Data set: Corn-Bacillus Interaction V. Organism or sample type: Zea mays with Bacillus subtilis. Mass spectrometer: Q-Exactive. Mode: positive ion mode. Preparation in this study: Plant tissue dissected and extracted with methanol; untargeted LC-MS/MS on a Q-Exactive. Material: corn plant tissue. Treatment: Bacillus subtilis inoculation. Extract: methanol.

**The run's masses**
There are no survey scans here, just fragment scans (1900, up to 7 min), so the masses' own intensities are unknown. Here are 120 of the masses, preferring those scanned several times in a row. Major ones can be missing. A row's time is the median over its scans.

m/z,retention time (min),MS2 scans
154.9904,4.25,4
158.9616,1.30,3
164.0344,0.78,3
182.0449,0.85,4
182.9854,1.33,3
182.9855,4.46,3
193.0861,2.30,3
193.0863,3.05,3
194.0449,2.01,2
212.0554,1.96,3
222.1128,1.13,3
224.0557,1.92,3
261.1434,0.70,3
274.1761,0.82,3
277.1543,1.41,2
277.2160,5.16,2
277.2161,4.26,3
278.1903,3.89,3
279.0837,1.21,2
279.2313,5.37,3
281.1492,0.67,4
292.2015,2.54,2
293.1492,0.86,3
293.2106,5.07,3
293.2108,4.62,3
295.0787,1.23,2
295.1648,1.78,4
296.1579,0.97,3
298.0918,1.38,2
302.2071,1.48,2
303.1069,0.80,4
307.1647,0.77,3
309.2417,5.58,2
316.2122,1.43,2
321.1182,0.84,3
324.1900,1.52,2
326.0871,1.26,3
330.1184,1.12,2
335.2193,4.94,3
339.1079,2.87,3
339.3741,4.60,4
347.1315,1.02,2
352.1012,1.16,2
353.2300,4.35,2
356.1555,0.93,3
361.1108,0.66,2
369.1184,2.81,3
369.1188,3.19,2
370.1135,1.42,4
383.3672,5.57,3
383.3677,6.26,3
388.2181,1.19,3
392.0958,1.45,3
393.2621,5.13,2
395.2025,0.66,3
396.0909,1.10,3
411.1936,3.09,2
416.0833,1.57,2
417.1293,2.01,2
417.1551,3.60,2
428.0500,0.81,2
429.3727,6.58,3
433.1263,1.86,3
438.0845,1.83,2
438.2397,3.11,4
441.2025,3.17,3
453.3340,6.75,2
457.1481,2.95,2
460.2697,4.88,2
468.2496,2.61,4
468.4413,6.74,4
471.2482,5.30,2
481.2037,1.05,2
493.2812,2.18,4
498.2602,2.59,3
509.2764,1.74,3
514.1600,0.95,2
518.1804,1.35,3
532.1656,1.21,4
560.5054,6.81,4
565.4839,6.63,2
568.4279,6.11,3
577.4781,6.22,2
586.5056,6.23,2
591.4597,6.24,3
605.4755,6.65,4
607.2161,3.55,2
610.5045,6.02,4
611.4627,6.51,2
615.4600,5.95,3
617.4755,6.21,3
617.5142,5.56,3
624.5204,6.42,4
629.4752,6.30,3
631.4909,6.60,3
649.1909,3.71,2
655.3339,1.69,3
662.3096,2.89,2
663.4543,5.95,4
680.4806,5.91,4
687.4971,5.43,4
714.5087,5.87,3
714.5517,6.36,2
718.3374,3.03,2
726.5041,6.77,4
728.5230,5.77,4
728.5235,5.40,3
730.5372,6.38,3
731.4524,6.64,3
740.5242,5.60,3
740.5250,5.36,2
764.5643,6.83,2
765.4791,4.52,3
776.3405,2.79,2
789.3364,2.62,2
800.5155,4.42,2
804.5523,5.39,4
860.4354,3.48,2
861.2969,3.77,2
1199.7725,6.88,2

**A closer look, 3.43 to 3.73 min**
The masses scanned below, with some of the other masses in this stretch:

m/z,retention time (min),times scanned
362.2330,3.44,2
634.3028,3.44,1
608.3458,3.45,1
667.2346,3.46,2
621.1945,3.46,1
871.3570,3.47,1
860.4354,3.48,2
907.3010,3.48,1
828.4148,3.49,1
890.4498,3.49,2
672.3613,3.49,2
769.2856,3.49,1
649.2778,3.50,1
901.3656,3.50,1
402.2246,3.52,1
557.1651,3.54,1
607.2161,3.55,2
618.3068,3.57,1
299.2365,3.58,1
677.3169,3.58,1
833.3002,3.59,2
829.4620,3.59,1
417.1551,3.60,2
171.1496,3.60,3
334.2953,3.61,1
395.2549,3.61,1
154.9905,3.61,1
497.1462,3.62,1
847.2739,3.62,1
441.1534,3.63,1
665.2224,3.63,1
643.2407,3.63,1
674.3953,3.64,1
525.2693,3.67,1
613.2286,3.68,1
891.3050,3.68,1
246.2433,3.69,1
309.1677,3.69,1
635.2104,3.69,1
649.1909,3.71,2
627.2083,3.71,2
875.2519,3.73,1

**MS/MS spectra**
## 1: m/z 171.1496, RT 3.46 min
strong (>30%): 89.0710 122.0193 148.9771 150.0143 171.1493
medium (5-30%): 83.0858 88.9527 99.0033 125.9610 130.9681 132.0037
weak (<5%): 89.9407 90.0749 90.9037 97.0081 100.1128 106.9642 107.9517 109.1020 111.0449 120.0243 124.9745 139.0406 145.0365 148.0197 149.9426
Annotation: Best ion formula, uncertain: C9H19N2O+. The call may need more than this one scan. Much of the strong signal is not assigned to this ion.

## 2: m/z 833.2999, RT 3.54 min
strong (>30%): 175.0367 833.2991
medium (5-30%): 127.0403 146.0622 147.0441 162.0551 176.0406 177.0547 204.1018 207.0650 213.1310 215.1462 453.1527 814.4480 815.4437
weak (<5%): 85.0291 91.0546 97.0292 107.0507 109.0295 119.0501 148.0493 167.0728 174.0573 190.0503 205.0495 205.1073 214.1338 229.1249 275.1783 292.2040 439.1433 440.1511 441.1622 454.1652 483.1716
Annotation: C42H50NaO16+; most likely C42H50O16 as [M+Na]+. No structure assigned. This scan alone may not settle the call. Confidence 0.79.
Ranked candidates for C42H50O16 [M+Na]+: COc1cc(C(O)C(CO)Oc2c(OC)cc(C3OCC4C(c5cc(OC)c(OC(CO)C(O)c6ccc(O)c(OC)c6)c(OC)c5)OCC34)cc2OC)ccc1O (0.16) | COc1cc(C(O)C(CO)Oc2ccc(C(O)C(CO)Oc3c(OC)cc(C4OCC5C(c6cc(OC)c(O)c(OC)c6)OCC45)cc3OC)cc2OC)ccc1O (0.04) | COc1cc(C(O)C(CO)Oc2c(OC)cc(C(O)C(CO)Oc3c(OC)cc(C4Oc5c(OC)cc(C=CCO)cc5C4CO)cc3OC)cc2OC)ccc1O (0.03) | COc1cc(C(O)C(CO)Oc2c(OC)cc(C3OCC4C(c5cc(OC)c(OC(CO)C(O)c6cccc(O)c6OC)c(OC)c5)OCC34)cc2OC)ccc1O (0.03) | not listed (0.74)
Peaks: 147.0441: C9H7O2+ | 175.0367: C8H8NaO3+ | 177.0547: C10H9O3+ | 207.0650: C11H11O4+ | 833.2991: precursor

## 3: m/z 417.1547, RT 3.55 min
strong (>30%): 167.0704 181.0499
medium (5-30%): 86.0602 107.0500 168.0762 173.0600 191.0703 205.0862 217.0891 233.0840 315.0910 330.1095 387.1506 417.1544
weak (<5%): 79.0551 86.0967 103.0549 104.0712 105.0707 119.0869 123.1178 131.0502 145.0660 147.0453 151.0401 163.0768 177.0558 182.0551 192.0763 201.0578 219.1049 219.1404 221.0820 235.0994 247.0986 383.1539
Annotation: The ion is C22H25O8+. Confidence 1.00.
Peaks: 107.0500: C7H7O+ | 167.0704: C9H11O3+ | 173.0600: C11H9O2+ | 181.0499: C9H9O4+ | 191.0703: C11H11O3+ | 205.0862: C12H13O3+ | 330.1095: C18H18O6+• | 417.1544: precursor

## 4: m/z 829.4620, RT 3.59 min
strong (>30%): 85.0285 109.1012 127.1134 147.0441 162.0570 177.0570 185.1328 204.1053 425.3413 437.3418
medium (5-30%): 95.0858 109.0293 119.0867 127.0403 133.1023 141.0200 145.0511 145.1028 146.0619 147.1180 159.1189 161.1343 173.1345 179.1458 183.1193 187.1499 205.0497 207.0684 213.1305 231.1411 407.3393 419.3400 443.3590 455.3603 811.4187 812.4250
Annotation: By mass alone: 109.1012 C8H13+, 109.0293 C6H5O2+, 95.0858 C7H11+, 85.0285 C4H5O2+. Formula: undetermined. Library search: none.

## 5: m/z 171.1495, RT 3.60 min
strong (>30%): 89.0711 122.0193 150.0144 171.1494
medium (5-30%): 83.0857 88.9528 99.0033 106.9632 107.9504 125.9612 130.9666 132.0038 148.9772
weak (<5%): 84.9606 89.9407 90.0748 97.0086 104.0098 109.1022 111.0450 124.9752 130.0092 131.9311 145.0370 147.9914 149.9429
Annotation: Best ion formula, uncertain: C9H19N2O+. The call may need more than this one scan. Much of the strong signal is not assigned to this ion.

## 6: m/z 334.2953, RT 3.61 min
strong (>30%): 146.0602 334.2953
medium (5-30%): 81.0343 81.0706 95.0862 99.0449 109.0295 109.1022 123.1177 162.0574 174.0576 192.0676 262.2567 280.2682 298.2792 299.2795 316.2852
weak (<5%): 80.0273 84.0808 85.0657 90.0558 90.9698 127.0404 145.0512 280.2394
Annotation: Best ion formula, uncertain: C18H40NO4+.

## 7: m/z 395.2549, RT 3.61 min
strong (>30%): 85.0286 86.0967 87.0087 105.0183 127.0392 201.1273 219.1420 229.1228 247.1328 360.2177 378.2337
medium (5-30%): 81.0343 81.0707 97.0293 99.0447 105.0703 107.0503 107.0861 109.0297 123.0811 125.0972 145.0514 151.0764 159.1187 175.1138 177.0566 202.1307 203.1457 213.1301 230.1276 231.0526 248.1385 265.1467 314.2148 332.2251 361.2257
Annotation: Best ion formula, uncertain: C21H35N2O5+. Confidence 0.82.
Peaks: 81.0343: C5H5O+ | 81.0707: C6H9+ | 85.0286: C4H5O2+ | 86.0967: C5H12N+ | 87.0087: C3H3O3+ | 97.0293: C5H5O2+ | 99.0447: C5H7O2+ | 105.0183: C3H5O4+ | 105.0703: C8H9+ | 107.0861: C8H11+ | 123.0811: C8H11O+ | 127.0392: C6H7O3+ | 145.0514: C9H7NO+• | 201.1273: C14H17O+ | 247.1328: C15H19O3+ | 265.1467: C18H19NO+• | 360.2177: C21H30NO4+ (H2O + NH3 lost) | 361.2257: C21H31NO4+•

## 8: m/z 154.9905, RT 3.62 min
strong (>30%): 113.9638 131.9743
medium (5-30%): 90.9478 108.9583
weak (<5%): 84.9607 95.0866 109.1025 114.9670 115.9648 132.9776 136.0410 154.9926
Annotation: Likely inorganic or metal-containing ion. Confidence 0.80.

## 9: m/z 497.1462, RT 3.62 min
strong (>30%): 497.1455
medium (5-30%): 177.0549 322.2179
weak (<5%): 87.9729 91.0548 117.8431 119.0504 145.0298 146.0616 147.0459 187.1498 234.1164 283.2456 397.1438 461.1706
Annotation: Losses from the precursor: HCl to 461.1706. By mass alone: 91.0548 C7H7+. Formula: undetermined. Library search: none.

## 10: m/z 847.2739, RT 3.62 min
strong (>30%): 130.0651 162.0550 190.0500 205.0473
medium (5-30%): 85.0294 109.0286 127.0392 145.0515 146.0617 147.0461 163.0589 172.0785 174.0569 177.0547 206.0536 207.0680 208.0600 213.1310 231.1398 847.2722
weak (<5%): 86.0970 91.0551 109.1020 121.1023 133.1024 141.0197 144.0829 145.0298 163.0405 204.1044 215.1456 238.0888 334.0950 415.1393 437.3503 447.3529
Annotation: By mass alone: 130.0651 C9H8N+, 127.0392 C6H7O3+, 109.0286 C6H5O2+, 85.0294 C4H5O2+. Possible markers: 130.0651 (indole methylene). Formula: undetermined. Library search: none.

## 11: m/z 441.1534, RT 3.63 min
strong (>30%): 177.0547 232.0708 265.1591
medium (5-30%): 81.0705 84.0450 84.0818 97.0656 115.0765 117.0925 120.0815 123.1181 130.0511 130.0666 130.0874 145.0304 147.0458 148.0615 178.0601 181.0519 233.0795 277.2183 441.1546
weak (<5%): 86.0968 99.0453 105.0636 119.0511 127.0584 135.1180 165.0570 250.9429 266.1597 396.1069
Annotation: By mass alone: 120.0815 C8H10N+, 97.0656 C6H9O+, 84.0818 C5H10N+, 84.0450 C4H6NO+, 81.0705 C6H9+. Formula: undetermined. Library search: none.

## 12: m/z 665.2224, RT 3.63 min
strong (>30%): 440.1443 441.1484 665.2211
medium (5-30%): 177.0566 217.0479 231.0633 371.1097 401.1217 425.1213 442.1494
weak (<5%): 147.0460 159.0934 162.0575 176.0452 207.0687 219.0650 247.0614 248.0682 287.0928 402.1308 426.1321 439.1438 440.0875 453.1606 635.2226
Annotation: C33H38NaO13+; most likely C33H38O13 as [M+Na]+. No structure assigned. Confidence 0.98.
Ranked candidates for C33H38O13 [M+Na]+: HDPP-syringaresinol, COc1cc(C(=O)C(CO)Oc2c(OC)cc(C3OCC4C(c5cc(OC)c(O)c(OC)c5)OCC34)cc2OC)cc(OC)c1O (in silico) (0.23) | not listed (0.77)
Peaks: 217.0479: C10H10NaO4+ | 231.0633: C11H12NaO4+ | 371.1097: C18H20NaO7+ | 665.2211: precursor

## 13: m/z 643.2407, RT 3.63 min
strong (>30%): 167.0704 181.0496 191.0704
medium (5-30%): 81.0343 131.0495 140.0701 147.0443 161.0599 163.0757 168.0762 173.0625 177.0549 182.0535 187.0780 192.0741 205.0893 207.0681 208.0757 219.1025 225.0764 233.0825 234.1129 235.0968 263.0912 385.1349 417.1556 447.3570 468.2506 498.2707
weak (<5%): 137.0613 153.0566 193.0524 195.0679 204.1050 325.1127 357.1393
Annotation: Elutes with scan 12, and the two masses fit one molecule, C33H38O13, as [M+Na]+ there and [M+H]+ here. Formula C33H38O13, ion [M+H]+. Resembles HDPP-syringaresinol (Oc1c(OC)cc(C2OCC3C(c4cc(OC)c(OC(CO)C(=O)c5cc(OC)c(O)c(OC)c5)c(OC)c4)OCC23)cc1OC) but not peak for peak; possibly an isomer.
Peaks: 81.0343: C5H5O+ | 131.0495: C9H7O+ | 161.0599: C10H9O2+ | 163.0757: C10H11O2+ | 167.0704: C9H11O3+ | 181.0496: C9H9O4+ | 191.0704: C11H11O3+ | 219.1025: C13H15O3+ | 225.0764: C11H13O5+ | 235.0968: C13H15O4+ | 263.0912: C14H15O5+ | 325.1127: C12H21O10+ | 357.1393: C13H25O11+ | 417.1556: C22H25O8+

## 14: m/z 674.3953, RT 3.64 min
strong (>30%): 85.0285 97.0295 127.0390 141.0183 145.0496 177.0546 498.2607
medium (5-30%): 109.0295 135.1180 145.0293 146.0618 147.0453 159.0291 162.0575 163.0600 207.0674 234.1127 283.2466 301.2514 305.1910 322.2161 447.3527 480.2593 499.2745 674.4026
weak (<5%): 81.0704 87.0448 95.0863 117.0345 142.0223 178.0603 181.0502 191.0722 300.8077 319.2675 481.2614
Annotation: Best ion formula, uncertain: C30H60NO15+. Confidence 0.57.
Peaks: 81.0704: C6H9+ | 85.0285: C4H5O2+ | 109.0295: C6H5O2+ | 127.0390: C6H7O3+ | 141.0183: C6H5O4+ | 145.0293: C9H5O2+ | 145.0496: C6H9O4+ | 159.0291: C6H7O5+ | 163.0600: C6H11O5+ | 177.0546: C10H9O3+ | 181.0502: C9H9O4+ | 234.1127: C13H16NO3+ | 301.2514: C21H33O+ | 305.1910: C22H25O+ | 322.2161: C22H28NO+ | 499.2745: C22H43O12+ | 674.4026: precursor

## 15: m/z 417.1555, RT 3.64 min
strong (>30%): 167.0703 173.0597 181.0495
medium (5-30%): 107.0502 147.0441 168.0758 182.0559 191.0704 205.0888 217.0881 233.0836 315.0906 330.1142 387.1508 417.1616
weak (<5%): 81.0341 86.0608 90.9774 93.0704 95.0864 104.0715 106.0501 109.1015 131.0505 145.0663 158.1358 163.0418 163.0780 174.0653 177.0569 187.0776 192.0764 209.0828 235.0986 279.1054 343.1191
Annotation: The ion is C22H25O8+. Confidence 0.92. Class: Furanoid lignans. This scan alone may not settle the call.
Ranked candidates: Ciwujiatone, COc1cc(C(=O)C2COC(c3cc(OC)c(O)c(OC)c3)C2CO)cc(OC)c1O as [M+H-H2O]+ (0.19) | COc1cc(C2OCC3C(c4cc(OC)c5c(c4)OCO5)OCC23)cc(OC)c1O as [M+H]+ (0.11) | COc1cc(C2OCC3C(c4cc(OC)c(O)c(OC)c4)OCC23)cc(C=O)c1O as [M+H]+ (0.05) | not listed (0.65)
Peaks: 147.0441: C9H7O2+ | 167.0703: C9H11O3+ | 173.0597: C11H9O2+ | 181.0495: C9H9O4+ | 191.0704: C11H11O3+

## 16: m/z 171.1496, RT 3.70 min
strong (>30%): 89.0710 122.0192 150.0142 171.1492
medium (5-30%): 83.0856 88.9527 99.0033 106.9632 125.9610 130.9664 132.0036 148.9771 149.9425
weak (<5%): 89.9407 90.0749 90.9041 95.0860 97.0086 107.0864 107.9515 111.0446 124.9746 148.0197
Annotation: Best ion formula, uncertain: C9H19N2O+. The call may need more than this one scan. Much of the strong signal is not assigned to this ion.

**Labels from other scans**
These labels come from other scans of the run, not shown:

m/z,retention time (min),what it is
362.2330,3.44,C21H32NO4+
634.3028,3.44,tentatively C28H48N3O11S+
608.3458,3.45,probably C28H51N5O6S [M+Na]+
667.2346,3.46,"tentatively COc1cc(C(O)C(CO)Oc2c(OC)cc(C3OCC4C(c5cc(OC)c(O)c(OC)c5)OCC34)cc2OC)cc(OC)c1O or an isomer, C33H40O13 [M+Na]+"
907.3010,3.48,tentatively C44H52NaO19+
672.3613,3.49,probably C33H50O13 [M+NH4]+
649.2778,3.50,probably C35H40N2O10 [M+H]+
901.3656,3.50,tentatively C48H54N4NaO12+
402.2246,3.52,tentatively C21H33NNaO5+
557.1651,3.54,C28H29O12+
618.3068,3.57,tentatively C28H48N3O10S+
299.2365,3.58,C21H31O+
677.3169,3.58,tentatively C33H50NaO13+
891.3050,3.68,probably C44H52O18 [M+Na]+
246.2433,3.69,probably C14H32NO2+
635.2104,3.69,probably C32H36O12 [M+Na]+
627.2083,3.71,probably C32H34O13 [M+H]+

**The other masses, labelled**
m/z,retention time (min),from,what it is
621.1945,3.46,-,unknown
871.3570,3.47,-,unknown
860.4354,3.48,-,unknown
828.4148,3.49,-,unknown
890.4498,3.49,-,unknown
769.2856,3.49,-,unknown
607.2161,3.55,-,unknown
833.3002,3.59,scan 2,probably C42H50O16 [M+Na]+
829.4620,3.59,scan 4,unknown
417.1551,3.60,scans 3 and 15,C22H25O8+
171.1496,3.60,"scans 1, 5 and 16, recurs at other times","tentatively C9H19N2O+ (the spectrum may be mixed) (perhaps background, or a peak's tail)"
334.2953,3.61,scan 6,tentatively C18H40NO4+
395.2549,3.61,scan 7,tentatively C21H35N2O5+
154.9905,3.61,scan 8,probably an inorganic or metal-containing ion
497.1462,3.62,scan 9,unknown
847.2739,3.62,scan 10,unknown
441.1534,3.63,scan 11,unknown
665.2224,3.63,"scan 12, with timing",probably [M+Na]+ of the molecule that gives 643.2407 (tentatively HDPP-syringaresinol or an isomer)
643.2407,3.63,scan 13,"tentatively HDPP-syringaresinol or an isomer, C33H38O13 [M+H]+"
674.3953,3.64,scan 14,tentatively C30H60NO15+
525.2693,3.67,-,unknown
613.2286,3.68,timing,probably [M+H]+ of the molecule that gives 635.2104 (C32H36O12)
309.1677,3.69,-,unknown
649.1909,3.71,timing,probably [M+Na]+ of the molecule that gives 627.2083 (C32H34O13)
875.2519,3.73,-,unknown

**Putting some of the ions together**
- At 3.63 min, 2 masses probably come from one molecule, tentatively HDPP-syringaresinol or an isomer (C33H38O13): 643.2407 [M+H]+ and 665.2224 [M+Na]+.
- At 3.69 min, 2 masses probably come from one molecule, C32H36O12: 635.2104 [M+Na]+ and 613.2286 [M+H]+.
- At 3.71 min, 2 masses probably come from one molecule, C32H34O13: 627.2083 [M+H]+ and 649.1909 [M+Na]+.